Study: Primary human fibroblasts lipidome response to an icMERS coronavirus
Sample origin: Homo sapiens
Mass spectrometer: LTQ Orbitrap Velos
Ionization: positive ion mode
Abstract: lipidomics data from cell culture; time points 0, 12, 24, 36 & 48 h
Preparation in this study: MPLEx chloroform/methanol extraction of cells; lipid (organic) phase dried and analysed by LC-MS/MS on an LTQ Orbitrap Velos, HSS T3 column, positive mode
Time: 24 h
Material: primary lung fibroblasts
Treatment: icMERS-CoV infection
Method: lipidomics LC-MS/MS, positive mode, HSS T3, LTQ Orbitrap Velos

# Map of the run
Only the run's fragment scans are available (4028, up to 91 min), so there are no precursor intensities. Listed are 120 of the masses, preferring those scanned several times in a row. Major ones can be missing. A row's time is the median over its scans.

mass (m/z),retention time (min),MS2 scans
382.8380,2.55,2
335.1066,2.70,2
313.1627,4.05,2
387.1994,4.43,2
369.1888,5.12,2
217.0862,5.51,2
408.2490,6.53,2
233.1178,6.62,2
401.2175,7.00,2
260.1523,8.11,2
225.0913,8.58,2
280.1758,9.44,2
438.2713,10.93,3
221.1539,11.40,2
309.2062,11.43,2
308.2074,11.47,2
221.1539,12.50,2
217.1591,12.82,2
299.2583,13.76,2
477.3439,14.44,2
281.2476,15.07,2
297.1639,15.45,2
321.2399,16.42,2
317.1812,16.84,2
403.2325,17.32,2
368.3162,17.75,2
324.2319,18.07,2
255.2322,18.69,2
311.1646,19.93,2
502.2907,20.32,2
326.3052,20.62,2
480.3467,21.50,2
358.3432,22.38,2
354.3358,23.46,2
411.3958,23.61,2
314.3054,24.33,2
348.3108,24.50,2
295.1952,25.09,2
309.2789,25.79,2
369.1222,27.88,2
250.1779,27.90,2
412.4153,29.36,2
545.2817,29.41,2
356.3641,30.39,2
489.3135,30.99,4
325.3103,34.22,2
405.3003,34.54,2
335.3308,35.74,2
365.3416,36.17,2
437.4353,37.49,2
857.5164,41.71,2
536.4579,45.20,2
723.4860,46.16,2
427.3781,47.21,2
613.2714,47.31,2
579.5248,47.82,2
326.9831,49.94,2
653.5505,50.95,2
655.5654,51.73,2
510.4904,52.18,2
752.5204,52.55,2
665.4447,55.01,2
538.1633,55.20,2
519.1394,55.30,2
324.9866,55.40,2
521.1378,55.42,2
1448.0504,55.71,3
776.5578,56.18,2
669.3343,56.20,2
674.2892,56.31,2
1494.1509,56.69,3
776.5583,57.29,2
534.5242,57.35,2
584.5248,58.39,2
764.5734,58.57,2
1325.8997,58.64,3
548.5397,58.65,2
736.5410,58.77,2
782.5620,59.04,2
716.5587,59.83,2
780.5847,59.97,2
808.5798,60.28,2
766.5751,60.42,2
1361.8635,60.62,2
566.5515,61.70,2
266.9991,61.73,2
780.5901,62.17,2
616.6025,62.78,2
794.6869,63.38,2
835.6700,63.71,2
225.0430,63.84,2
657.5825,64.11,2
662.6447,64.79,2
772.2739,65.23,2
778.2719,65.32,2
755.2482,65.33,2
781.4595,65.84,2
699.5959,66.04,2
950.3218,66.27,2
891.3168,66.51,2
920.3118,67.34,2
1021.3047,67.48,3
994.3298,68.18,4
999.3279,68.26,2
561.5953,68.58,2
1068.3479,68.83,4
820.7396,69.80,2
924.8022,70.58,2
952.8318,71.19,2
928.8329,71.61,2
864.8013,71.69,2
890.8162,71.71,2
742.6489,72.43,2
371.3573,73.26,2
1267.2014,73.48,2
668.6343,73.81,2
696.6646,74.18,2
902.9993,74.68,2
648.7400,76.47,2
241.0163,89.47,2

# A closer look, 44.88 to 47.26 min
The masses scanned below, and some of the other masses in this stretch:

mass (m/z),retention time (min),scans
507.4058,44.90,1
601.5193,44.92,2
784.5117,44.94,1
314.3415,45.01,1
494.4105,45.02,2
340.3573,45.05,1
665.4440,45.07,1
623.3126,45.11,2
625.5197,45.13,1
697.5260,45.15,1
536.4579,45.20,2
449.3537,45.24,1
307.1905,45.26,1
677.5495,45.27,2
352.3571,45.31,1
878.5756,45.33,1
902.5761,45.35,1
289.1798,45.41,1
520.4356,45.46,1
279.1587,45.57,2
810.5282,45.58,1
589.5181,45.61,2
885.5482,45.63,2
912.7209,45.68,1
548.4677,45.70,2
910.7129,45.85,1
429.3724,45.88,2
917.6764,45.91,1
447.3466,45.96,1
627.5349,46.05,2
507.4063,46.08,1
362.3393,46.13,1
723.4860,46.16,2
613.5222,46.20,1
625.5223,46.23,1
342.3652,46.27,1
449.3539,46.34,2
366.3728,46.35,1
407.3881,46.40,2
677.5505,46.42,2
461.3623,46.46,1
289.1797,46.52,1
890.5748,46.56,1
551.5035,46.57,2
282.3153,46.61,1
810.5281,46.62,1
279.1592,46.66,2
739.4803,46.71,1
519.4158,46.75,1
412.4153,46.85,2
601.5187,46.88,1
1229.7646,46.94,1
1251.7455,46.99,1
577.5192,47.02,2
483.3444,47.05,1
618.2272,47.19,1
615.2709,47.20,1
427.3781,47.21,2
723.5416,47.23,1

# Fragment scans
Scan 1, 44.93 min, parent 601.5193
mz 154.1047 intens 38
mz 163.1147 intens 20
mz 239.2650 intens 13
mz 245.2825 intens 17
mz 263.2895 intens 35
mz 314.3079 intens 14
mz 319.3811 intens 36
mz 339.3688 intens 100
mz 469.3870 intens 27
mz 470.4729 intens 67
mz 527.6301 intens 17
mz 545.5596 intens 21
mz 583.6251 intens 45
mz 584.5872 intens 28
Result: Tentative composition C39H69O4+. A better scan would help confirm this. Some main peaks are unassigned, so the spectrum may be mixed.

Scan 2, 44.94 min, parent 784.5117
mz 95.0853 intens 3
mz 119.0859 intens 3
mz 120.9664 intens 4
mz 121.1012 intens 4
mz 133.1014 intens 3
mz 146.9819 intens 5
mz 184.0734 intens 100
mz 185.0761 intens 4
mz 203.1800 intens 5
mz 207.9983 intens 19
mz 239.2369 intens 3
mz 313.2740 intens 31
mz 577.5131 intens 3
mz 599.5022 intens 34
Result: C42H75NO10P+; most likely C42H74NO10P as [M+H]+. No structure assigned.
Peak assignments: 184.0734: C5H15NO4P+; 203.1800: C15H23+; 313.2740: C19H37O3+; 599.5022: C39H67O4+

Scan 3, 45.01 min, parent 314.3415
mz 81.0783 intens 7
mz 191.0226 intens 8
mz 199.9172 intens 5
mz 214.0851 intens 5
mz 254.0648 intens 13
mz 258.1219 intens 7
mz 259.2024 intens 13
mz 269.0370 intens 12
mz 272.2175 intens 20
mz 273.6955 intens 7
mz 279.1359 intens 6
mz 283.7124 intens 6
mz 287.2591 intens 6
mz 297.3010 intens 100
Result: Tentative composition C20H44NO+. A better scan would help confirm this.

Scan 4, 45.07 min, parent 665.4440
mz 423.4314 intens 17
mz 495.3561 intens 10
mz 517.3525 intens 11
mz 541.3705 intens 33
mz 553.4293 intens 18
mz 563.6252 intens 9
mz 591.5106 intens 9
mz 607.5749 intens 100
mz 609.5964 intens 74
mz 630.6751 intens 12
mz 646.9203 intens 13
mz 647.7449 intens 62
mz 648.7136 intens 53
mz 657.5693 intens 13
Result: C39H58FN4O4+; most likely C39H57FN4O4 as [M+H]+. No structure assigned. Some main peaks are unassigned, so the spectrum may be mixed.

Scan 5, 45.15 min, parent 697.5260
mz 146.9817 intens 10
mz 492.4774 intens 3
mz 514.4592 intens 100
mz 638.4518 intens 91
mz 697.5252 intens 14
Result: Lipid SM 32:1;O2 (C37H75N2O6P, [M+Na]+); chains and positions are not fixed.
Peak assignments: 146.9817: C2H5NaO4P+; 514.4592: C32H61NNaO2+; 638.4518: C34H66NNaO6P+ loss of C3H9N; 697.5252: C37H75N2NaO6P+ (precursor)

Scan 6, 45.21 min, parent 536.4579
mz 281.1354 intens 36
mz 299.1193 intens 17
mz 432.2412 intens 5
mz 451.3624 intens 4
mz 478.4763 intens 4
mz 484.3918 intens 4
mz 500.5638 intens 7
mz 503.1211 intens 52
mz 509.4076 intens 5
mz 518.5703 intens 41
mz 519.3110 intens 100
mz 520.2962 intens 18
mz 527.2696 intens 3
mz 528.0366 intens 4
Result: Reads as siloxane background ion. A better scan would help confirm this.

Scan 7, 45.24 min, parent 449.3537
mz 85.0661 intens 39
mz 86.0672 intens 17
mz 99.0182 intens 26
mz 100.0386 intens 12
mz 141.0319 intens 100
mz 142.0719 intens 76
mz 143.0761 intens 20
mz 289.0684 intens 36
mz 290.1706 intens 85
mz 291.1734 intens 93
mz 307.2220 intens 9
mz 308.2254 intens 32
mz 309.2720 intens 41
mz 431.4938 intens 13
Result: Fragments with one fitting formula: 100.0386 C4H6NO2+, 99.0182 C3H3N2O2+. No formula scored well. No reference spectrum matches.

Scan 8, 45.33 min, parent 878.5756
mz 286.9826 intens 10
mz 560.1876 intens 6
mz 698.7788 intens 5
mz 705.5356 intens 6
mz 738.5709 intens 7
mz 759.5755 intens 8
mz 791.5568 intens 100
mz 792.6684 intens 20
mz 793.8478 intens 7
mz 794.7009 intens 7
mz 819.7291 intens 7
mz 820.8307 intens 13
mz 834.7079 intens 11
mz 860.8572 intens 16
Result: Tentative composition C45H85NO13P+. Another ion of the same compound would help confirm this.
Peak assignments: 791.5568: C45H77NO10+•

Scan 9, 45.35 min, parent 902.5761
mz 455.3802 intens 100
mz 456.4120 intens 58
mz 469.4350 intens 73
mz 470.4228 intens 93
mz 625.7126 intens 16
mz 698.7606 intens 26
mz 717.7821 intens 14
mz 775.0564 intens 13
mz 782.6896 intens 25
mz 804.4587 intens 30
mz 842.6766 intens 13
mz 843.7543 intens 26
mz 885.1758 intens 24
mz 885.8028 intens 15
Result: Tentative composition C47H85NO13P+. A better scan would help confirm this.

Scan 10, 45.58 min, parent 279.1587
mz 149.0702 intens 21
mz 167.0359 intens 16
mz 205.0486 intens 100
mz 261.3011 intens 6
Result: The ion is C16H23O4+. A better scan would help confirm this. Some main peaks are unassigned, so the spectrum may be mixed.

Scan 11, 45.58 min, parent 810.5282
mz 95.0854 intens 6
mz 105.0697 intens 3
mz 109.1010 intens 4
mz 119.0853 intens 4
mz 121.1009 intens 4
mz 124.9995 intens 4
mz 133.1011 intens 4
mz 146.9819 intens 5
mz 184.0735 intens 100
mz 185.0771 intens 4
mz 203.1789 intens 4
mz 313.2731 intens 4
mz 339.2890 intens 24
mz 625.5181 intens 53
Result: C44H77NO10P+; most likely C44H76NO10P as [M+H]+. No structure assigned.
Peak assignments: 95.0854: C7H11+; 119.0853: C9H11+; 121.1009: C9H13+; 184.0735: C5H15NO4P+; 339.2890: C21H39O3+

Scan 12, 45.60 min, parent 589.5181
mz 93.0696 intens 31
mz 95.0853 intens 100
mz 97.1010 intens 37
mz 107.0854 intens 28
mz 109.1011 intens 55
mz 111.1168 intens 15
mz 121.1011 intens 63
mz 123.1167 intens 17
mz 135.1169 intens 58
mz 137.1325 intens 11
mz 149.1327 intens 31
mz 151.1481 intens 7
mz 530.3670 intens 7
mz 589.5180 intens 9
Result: C38H69O4+; most likely C38H70O5 as [M+H-H2O]+. No structure assigned. Class: Glycerolipids.
Peak assignments: 93.0696: C7H9+; 95.0853: C7H11+; 97.1010: C7H13+; 107.0854: C8H11+; 109.1011: C8H13+; 111.1168: C8H15+; 121.1011: C9H13+; 123.1167: C9H15+; 135.1169: C10H15+; 137.1325: C10H17+; 149.1327: C11H17+; 151.1481: C11H19+; 589.5180: C38H69O4+ (precursor)

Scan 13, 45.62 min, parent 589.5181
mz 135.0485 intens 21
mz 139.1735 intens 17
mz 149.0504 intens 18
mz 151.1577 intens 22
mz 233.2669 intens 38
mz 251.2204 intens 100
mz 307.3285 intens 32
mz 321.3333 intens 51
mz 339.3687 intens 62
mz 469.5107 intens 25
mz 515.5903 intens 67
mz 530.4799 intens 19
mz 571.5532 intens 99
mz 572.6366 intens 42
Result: The ion is C38H69O4+. A better scan would help confirm this. Some main peaks are unassigned, so the spectrum may be mixed.

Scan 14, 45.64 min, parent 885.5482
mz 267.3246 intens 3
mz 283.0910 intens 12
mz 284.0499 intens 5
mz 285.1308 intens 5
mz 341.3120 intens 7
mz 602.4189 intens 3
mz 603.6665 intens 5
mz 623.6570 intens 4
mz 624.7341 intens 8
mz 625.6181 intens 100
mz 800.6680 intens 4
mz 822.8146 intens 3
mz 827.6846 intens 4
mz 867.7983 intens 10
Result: The ion is C47H82O13P+. A better scan would help confirm this. Some main peaks are unassigned, so the spectrum may be mixed.

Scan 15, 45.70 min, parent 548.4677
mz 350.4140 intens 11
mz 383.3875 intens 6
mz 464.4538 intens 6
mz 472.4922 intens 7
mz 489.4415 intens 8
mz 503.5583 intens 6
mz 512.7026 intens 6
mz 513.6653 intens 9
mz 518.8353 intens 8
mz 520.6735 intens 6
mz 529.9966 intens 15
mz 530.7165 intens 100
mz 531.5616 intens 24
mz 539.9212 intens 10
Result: Tentative composition C34H62NO4+. A better scan would help confirm this. Some main peaks are unassigned, so the spectrum may be mixed.

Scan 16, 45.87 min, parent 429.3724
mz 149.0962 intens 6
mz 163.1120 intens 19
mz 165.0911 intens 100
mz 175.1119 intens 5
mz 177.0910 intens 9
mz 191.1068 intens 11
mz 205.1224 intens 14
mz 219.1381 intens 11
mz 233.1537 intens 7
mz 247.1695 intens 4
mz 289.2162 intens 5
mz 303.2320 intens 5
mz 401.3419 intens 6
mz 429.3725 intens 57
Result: The ion is C29H49O2+.
Peak assignments: 149.0962: C10H13O+; 163.1120: C11H15O+; 165.0911: C10H13O2+; 175.1119: C12H15O+; 177.0910: C11H13O2+; 191.1068: C12H15O2+; 205.1224: C13H17O2+; 219.1381: C14H19O2+; 233.1537: C15H21O2+; 247.1695: C16H23O2+; 289.2162: C19H29O2+; 303.2320: C20H31O2+; 401.3419: C27H45O2+ loss of C2H4; 429.3725: C29H49O2+ (precursor)

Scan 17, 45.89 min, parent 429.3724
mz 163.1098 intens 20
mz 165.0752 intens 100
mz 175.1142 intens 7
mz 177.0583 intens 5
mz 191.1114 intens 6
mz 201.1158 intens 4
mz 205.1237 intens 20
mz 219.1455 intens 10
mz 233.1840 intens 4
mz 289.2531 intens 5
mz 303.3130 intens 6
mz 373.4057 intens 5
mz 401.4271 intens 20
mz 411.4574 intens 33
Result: The ion is C29H49O2+. A better scan would help confirm this. Some main peaks are unassigned, so the spectrum may be mixed.

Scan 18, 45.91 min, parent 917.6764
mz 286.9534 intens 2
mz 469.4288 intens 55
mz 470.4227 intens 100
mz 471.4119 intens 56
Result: Tentative composition C53H94N2O8P+. A better scan would help confirm this.

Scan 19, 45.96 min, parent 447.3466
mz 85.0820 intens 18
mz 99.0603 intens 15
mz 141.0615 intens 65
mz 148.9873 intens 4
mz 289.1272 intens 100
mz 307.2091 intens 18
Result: Tentative composition C28H47O4+. Another ion of the same compound would help confirm this. Some main peaks are unassigned, so the spectrum may be mixed.

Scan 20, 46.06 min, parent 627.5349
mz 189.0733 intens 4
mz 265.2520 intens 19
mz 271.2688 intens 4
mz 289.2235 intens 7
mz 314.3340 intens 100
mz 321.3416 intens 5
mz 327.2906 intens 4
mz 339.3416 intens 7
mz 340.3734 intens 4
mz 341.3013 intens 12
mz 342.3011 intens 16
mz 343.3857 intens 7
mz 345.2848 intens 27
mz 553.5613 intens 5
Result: Tentative composition C41H71O4+. Some main peaks are unassigned, so the spectrum may be mixed.

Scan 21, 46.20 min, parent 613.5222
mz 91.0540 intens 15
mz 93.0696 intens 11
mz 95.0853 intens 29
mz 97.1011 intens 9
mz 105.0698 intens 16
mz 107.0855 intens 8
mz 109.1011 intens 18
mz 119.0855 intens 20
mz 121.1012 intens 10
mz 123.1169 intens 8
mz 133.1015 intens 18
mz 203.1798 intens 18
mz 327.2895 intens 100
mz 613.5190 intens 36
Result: Tentative composition C40H69O4+.
Peak assignments: 91.0540: C7H7+; 93.0696: C7H9+; 95.0853: C7H11+; 97.1011: C7H13+; 105.0698: C8H9+; 107.0855: C8H11+; 109.1011: C8H13+; 119.0855: C9H11+; 121.1012: C9H13+; 123.1169: C9H15+; 133.1015: C10H13+; 203.1798: C15H23+; 327.2895: C20H39O3+; 613.5190: C40H69O4+ (precursor)

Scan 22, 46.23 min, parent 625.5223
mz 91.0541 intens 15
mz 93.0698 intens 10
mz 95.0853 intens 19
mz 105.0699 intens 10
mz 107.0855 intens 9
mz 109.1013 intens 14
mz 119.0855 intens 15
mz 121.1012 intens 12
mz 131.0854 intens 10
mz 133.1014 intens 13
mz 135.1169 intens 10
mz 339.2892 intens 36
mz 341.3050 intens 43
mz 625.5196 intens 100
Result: Tentative composition C41H69O4+. A better scan would help confirm this.
Peak assignments: 91.0541: C7H7+; 93.0698: C7H9+; 95.0853: C7H11+; 105.0699: C8H9+; 107.0855: C8H11+; 109.1013: C8H13+; 119.0855: C9H11+; 121.1012: C9H13+; 131.0854: C10H11+; 133.1014: C10H13+; 135.1169: C10H15+; 339.2892: C21H39O3+; 341.3050: C21H41O3+; 625.5196: C41H69O4+ (precursor)

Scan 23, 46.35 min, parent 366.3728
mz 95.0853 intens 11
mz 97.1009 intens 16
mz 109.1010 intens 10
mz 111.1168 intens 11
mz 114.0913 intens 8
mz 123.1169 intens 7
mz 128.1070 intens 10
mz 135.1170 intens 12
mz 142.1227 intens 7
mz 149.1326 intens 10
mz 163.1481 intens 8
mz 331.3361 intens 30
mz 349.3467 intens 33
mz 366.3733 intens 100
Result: C24H48NO+; most likely C24H47NO as [M+H]+. No structure assigned. Class: Fatty Acyls.
Peak assignments: 95.0853: C7H11+; 97.1009: C7H13+; 109.1010: C8H13+; 111.1168: C8H15+; 114.0913: C6H12NO+; 123.1169: C9H15+; 128.1070: C7H14NO+; 135.1170: C10H15+; 142.1227: C8H16NO+; 149.1326: C11H17+; 163.1481: C12H19+; 331.3361: C24H43+ loss of H2O + NH3; 349.3467: C24H45O+ loss of NH3; 366.3733: C24H48NO+ (precursor)

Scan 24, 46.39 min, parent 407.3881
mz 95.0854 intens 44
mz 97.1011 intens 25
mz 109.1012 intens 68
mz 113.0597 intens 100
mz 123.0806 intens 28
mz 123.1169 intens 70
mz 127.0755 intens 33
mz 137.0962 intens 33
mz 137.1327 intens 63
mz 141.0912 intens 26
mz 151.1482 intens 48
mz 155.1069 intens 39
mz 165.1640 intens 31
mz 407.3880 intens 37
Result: The ion is C27H51O2+.
Peak assignments: 95.0854: C7H11+; 97.1011: C7H13+; 109.1012: C8H13+; 113.0597: C6H9O2+; 123.0806: C8H11O+; 123.1169: C9H15+; 127.0755: C7H11O2+; 137.0962: C9H13O+; 137.1327: C10H17+; 141.0912: C8H13O2+; 151.1482: C11H19+; 155.1069: C9H15O2+; 165.1640: C12H21+; 407.3880: C27H51O2+ (precursor)

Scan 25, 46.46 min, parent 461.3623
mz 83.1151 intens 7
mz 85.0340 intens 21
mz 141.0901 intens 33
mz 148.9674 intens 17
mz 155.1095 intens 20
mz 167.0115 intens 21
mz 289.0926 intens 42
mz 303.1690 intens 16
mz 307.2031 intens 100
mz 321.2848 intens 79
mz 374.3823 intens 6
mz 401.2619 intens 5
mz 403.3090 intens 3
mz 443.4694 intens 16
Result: The ion is C29H49O4+. A better scan would help confirm this. Some main peaks are unassigned, so the spectrum may be mixed.

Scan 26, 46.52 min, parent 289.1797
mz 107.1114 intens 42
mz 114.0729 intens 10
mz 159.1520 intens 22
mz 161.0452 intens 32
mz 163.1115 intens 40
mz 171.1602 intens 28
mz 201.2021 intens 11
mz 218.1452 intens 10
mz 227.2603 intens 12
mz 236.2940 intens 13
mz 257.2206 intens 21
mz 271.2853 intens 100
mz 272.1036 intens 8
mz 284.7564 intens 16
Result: Tentative composition C18H25O3+. Another ion of the same compound would help confirm this. Some main peaks are unassigned, so the spectrum may be mixed.

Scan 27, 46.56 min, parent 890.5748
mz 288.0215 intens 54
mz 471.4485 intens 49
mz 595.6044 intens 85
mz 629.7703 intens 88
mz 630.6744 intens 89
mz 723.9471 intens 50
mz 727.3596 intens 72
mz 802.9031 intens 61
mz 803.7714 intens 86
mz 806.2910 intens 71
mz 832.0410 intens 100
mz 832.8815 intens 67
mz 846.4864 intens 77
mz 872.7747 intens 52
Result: Tentative composition C46H85NO13P+. Another ion of the same compound would help confirm this. Some main peaks are unassigned, so the spectrum may be mixed.

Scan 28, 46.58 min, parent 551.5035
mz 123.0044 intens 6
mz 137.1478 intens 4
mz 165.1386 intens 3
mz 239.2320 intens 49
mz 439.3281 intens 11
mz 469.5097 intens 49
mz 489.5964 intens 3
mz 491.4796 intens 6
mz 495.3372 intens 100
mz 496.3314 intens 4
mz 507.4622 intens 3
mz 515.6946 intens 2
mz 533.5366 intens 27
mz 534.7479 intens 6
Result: The ion is C35H67O4+. A better scan would help confirm this. Some main peaks are unassigned, so the spectrum may be mixed.

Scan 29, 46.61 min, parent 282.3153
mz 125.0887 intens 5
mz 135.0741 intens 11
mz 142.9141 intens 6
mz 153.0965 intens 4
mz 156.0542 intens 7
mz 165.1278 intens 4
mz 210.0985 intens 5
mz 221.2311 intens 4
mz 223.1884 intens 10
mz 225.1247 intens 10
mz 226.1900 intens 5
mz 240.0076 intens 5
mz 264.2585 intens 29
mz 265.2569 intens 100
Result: Tentative composition C19H40N+. A better scan would help confirm this. Some main peaks are unassigned, so the spectrum may be mixed.

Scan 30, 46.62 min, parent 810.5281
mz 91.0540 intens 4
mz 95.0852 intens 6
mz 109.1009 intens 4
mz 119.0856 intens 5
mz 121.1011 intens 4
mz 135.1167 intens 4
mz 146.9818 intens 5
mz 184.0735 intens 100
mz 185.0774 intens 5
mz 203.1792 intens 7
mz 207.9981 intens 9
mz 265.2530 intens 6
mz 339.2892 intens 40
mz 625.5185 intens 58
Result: C44H77NO10P+; most likely C44H76NO10P as [M+H]+. No structure assigned.
Peak assignments: 95.0852: C7H11+; 109.1009: C8H13+; 119.0856: C9H11+; 121.1011: C9H13+; 135.1167: C10H15+; 184.0735: C5H15NO4P+; 203.1792: C15H23+; 265.2530: C18H33O+; 339.2892: C21H39O3+

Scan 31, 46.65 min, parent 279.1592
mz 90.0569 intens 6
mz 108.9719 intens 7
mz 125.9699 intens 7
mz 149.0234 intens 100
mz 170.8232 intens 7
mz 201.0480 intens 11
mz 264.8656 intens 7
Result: C16H23O4+; most likely C16H22O4 as [M+H]+. No structure assigned.
Peak assignments: 149.0234: C8H5O3+

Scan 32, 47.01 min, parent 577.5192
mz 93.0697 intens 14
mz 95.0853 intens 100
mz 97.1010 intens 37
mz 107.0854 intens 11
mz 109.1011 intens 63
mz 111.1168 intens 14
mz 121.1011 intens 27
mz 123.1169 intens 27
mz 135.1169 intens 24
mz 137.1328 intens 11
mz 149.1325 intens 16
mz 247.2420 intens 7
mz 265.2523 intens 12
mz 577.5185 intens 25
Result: The ion is C37H69O4+.
Peak assignments: 93.0697: C7H9+; 95.0853: C7H11+; 97.1010: C7H13+; 107.0854: C8H11+; 109.1011: C8H13+; 111.1168: C8H15+; 121.1011: C9H13+; 123.1169: C9H15+; 135.1169: C10H15+; 137.1328: C10H17+; 149.1325: C11H17+; 247.2420: C18H31+; 265.2523: C18H33O+; 577.5185: C37H69O4+ (precursor)

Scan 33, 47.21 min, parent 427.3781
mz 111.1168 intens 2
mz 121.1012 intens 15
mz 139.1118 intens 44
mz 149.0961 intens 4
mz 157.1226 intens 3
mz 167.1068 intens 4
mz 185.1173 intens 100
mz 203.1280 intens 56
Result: C26H51O4+; most likely C26H50O4 as [M+H]+. No structure assigned.
Peak assignments: 121.1012: C9H13+; 139.1118: C9H15O+; 185.1173: C10H17O3+; 203.1280: C10H19O4+
Chance of each structure for C26H50O4 [M+H]+: bis (2ethylhexyl) sebacate, CCCCC(CC)COC(=O)CCCCCCCCC(=O)OCC(CC)CCCC (0.22); Dioctyl sebacate, CCCCCCCCOC(=O)CCCCCCCCC(=O)OCCCCCCCC (0.09); not listed (0.69)

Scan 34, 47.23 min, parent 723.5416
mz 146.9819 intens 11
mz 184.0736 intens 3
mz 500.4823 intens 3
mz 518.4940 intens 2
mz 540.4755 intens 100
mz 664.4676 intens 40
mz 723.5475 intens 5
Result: Lipid SM 34:2;O2 (C39H77N2O6P, [M+Na]+); chains and positions are not fixed.
Peak assignments: 146.9819: C2H5NaO4P+; 664.4676: C36H68NNaO6P+ loss of C3H9N; 723.5475: C39H77N2NaO6P+ (precursor)

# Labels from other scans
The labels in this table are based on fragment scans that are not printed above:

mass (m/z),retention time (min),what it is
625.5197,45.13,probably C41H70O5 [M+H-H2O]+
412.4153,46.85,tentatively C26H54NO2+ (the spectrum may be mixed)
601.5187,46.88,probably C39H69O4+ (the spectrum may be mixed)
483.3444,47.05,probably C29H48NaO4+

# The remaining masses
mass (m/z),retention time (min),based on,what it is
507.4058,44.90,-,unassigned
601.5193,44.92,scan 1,tentatively C39H69O4+ (the spectrum may be mixed)
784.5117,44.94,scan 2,probably C42H74NO10P [M+H]+
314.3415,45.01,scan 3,tentatively C20H44NO+
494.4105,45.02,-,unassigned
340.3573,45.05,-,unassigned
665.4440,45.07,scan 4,probably C39H57FN4O4 [M+H]+ (the spectrum may be mixed)
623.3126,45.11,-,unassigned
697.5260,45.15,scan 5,"SM 32:1;O2, C37H75N2O6P [M+Na]+"
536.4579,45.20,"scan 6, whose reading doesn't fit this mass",unassigned
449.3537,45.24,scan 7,unassigned
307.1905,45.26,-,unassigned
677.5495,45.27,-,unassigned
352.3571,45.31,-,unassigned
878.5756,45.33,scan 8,tentatively C45H85NO13P+
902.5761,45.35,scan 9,tentatively C47H85NO13P+
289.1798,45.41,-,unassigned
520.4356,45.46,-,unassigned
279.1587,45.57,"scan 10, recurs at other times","probably C16H23O4+ (the spectrum may be mixed) (perhaps background, or a peak's tail)"
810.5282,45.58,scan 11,probably C44H76NO10P [M+H]+
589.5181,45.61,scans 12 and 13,probably C38H70O5 [M+H-H2O]+
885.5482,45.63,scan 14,probably C47H82O13P+ (the spectrum may be mixed)
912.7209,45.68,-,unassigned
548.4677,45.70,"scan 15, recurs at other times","tentatively C34H62NO4+ (the spectrum may be mixed) (perhaps background, or a peak's tail)"
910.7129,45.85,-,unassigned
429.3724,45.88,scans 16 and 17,C29H49O2+
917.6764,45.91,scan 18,tentatively C53H94N2O8P+
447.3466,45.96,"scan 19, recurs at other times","tentatively C28H47O4+ (the spectrum may be mixed) (perhaps background, or a peak's tail)"
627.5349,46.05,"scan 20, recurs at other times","tentatively C41H71O4+ (the spectrum may be mixed) (perhaps background, or a peak's tail)"
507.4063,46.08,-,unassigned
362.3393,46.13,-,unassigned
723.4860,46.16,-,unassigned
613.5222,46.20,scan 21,tentatively C40H69O4+
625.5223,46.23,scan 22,tentatively C41H69O4+
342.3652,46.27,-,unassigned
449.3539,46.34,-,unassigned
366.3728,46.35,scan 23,probably C24H47NO [M+H]+
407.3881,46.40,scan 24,C27H51O2+
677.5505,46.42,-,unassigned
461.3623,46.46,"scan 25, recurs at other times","probably C29H49O4+ (the spectrum may be mixed) (perhaps background, or a peak's tail)"
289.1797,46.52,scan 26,tentatively C18H25O3+ (the spectrum may be mixed)
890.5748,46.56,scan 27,tentatively C46H85NO13P+ (the spectrum may be mixed)
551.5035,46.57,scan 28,probably C35H67O4+ (the spectrum may be mixed)
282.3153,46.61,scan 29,tentatively C19H40N+ (the spectrum may be mixed)
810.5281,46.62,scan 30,probably C44H76NO10P [M+H]+
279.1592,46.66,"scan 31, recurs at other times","probably C16H22O4 [M+H]+ (perhaps background, or a peak's tail)"
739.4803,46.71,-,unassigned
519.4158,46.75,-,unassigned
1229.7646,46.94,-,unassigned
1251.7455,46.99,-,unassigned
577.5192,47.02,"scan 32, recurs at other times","C37H69O4+ (perhaps background, or a peak's tail)"
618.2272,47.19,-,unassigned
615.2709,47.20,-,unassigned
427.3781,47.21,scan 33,probably C26H50O4 [M+H]+
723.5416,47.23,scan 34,"SM 34:2;O2, C39H77N2O6P [M+Na]+"